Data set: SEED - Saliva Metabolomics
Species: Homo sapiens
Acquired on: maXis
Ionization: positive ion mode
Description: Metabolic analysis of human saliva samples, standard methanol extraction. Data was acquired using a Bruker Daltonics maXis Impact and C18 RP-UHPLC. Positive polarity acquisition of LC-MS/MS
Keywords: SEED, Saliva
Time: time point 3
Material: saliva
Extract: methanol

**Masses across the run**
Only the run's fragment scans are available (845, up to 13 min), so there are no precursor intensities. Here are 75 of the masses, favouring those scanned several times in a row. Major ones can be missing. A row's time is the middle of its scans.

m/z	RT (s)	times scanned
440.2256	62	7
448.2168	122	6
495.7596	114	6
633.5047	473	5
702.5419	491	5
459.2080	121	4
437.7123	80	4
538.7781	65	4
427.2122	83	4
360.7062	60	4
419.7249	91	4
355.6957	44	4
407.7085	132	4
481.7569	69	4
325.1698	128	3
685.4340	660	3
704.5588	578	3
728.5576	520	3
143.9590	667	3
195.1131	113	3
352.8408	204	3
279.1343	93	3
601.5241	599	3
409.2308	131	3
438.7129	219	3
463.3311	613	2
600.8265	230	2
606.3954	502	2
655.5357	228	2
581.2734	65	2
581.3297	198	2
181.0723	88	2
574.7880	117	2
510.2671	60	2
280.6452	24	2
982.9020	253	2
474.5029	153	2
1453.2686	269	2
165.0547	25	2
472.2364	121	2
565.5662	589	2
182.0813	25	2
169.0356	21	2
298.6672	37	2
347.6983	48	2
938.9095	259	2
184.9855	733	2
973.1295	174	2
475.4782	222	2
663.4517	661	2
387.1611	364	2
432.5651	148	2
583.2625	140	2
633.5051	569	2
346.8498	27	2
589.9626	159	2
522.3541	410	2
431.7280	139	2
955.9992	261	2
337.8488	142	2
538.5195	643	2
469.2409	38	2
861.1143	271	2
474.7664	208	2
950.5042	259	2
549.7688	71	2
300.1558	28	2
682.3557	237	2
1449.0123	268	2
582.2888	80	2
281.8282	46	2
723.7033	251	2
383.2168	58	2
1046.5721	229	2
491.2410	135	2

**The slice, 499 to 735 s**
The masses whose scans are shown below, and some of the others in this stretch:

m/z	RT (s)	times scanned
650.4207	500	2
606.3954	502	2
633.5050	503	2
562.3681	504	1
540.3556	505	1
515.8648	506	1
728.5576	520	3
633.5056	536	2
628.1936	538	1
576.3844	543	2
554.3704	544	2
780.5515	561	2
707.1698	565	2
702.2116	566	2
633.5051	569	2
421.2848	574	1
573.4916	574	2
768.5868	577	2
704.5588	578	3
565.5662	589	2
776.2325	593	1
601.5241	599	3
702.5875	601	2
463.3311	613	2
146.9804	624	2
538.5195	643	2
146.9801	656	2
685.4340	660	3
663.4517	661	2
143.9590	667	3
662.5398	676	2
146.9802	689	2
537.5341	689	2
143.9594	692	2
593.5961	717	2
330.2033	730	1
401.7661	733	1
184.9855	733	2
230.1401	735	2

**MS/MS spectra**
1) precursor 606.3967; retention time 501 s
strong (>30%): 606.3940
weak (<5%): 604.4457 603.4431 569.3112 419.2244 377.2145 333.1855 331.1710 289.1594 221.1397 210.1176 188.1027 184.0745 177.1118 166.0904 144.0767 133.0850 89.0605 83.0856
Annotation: By mass alone: 89.0605 C4H9O2+, 83.0856 C6H11+. Possible markers: 89.0605 (polyethylene glycol unit).

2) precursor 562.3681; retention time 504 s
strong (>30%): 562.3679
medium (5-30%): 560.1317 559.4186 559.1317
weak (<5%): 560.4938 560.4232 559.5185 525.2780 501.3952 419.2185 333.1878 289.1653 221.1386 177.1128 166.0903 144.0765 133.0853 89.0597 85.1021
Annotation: By mass alone: 144.0765 C5H10N3O2+, 89.0597 C4H9O2+. Possible markers: 89.0597 (polyethylene glycol unit).

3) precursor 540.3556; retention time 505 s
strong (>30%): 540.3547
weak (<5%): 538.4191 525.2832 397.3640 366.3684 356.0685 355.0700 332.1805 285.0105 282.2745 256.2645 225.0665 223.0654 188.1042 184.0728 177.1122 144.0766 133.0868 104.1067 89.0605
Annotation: Reads as siloxane background ion. This scan alone may not settle the call. Confidence 0.90.

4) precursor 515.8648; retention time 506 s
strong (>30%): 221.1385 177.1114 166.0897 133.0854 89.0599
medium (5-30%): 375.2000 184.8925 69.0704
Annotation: By mass alone: 89.0599 C4H9O2+, 69.0704 C5H9+. Possible markers: 89.0599 (polyethylene glycol unit).

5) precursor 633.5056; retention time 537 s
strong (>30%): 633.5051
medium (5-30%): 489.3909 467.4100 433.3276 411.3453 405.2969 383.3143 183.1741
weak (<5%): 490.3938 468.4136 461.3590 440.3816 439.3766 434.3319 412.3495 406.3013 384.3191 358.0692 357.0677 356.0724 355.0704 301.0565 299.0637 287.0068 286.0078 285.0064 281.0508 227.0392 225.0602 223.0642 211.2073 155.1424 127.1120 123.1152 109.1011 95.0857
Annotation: C37H70NaO6+; most likely C37H70O6 as [M+Na]+. No structure assigned. Confidence 0.92. Class: Glycerolipids. This scan alone may not settle the call.

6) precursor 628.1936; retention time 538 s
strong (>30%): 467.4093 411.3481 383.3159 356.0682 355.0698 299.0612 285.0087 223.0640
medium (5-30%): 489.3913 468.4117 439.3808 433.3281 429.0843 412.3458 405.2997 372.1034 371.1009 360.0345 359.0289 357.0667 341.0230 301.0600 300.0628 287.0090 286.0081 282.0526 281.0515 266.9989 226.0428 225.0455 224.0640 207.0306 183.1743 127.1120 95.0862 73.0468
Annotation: By mass alone: 127.1120 C8H15O+, 95.0862 C7H11+.

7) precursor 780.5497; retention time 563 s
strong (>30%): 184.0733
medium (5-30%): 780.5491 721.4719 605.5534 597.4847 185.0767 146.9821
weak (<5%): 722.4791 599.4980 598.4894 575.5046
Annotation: Tentative composition C42H80NNaO8P+. Confidence 0.62. Class: Glycerophospholipids.

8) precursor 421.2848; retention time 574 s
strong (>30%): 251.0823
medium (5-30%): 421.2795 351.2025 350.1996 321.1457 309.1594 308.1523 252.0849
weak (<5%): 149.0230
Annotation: C27H37N2O2+; most likely C27H36N2O2 as [M+H]+. No structure assigned. Confidence 0.75.
Possible structures for C27H36N2O2 [M+H]+ (probability): 1-(2-ethylhexylamino)-4-(pentylamino)anthracene-9,10-dione, CCCCCNc1ccc(NCC(CC)CCCC)c2c1C(=O)c1ccccc1C2=O: 0.13; CCCCCCCCNc1ccc(NCCCCC)c2c1C(=O)c1ccccc1C2=O (in silico): 0.10; none of these: 0.77

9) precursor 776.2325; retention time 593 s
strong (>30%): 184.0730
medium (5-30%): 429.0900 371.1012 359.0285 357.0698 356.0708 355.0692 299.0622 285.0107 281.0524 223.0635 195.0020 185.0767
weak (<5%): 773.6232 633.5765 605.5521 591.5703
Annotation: Reads as siloxane background ion. Confidence 0.95.

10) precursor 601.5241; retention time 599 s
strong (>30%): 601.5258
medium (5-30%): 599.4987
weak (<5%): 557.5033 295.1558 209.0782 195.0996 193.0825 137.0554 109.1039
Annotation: Reads as inorganic or metal-containing ion. This scan alone may not settle the call. Confidence 0.78.

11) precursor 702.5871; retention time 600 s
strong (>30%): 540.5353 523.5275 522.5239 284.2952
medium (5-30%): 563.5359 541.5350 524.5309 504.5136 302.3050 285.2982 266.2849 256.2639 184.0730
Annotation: Neutral losses: C6H10O5 to 540.5353, C6H12O6 to 522.5239. A weak lead: HexCer 34:0;O2, C40H79NO8, [M+H]+. Confidence 0.64.

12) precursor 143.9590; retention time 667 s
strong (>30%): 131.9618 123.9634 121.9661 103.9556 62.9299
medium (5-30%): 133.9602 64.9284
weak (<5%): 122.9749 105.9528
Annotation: Reads as inorganic or metal-containing ion. Confidence 0.80.

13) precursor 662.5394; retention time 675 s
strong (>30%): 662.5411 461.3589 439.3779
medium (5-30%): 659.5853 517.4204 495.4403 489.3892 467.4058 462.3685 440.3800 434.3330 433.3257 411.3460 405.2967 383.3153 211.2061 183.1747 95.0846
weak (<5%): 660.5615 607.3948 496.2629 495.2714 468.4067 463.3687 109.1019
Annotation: By mass alone: 109.1019 C8H13+, 95.0846 C7H11+.

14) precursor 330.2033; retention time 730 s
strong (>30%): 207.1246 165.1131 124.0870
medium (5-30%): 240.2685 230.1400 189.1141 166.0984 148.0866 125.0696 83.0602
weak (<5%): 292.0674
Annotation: By mass alone: 83.0602 C4H7N2+.

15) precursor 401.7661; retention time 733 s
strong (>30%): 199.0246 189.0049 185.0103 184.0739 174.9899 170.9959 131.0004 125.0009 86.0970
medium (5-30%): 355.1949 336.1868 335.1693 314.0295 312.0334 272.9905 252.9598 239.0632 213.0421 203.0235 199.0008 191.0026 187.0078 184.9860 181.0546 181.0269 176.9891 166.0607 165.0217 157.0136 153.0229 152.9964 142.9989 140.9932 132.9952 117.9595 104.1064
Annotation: By mass alone: 104.1064 C5H14NO+, 86.0970 C5H12N+. Possible markers: 104.1064 (choline).

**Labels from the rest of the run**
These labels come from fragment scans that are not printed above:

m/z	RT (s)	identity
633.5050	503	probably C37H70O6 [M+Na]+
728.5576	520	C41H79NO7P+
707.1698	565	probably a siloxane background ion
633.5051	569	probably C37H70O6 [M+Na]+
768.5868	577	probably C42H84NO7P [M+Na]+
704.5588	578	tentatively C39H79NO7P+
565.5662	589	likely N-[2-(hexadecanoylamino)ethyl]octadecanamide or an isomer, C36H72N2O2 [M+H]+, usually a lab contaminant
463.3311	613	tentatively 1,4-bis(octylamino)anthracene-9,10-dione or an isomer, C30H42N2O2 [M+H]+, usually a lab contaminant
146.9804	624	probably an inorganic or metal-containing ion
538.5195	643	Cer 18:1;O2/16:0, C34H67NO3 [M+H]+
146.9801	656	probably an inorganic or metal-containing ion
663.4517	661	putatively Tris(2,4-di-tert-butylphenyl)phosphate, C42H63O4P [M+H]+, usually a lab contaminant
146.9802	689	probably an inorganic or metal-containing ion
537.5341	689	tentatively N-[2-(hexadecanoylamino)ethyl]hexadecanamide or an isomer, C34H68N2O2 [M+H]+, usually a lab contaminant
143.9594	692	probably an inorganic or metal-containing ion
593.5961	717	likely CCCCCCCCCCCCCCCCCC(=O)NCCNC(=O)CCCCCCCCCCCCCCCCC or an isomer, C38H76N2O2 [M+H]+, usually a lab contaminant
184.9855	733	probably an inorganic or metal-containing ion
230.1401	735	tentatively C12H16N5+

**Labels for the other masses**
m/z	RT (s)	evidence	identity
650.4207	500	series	likely a PEG-type polymer or detergent, in a series 44.026 Da apart in neutral mass
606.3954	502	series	likely a PEG-type polymer or detergent, in a series 44.026 Da apart in neutral mass
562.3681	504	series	likely a PEG-type polymer or detergent, in a series 44.026 Da apart in neutral mass
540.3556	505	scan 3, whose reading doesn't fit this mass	likely a PEG-type polymer or detergent, in a series 44.026 Da apart in neutral mass
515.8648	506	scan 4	unassigned
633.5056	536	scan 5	probably C37H70O6 [M+Na]+
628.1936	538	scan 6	unassigned
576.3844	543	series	likely a PEG-type polymer or detergent, in a series 44.026 Da apart in neutral mass
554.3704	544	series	likely a PEG-type polymer or detergent, in a series 44.026 Da apart in neutral mass
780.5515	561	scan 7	tentatively C42H80NNaO8P+
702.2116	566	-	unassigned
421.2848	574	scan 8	probably C27H36N2O2 [M+H]+
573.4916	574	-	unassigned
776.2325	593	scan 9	probably a siloxane background ion
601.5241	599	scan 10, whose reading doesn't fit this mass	unassigned
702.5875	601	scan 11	tentatively HexCer 34:0;O2, C40H79NO8 [M+H]+
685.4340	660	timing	probably [M+Na]+ of the molecule that gives 663.4517 (putatively Tris(2,4-di-tert-butylphenyl)phosphate), usually a lab contaminant
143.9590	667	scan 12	probably an inorganic or metal-containing ion
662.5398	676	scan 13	unassigned
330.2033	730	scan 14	unassigned
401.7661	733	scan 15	unassigned

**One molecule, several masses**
- At 661 s, 2 masses probably come from one molecule, putatively Tris(2,4-di-tert-butylphenyl)phosphate (C42H63O4P), usually a lab contaminant: 663.4517 [M+H]+ and 685.4340 [M+Na]+.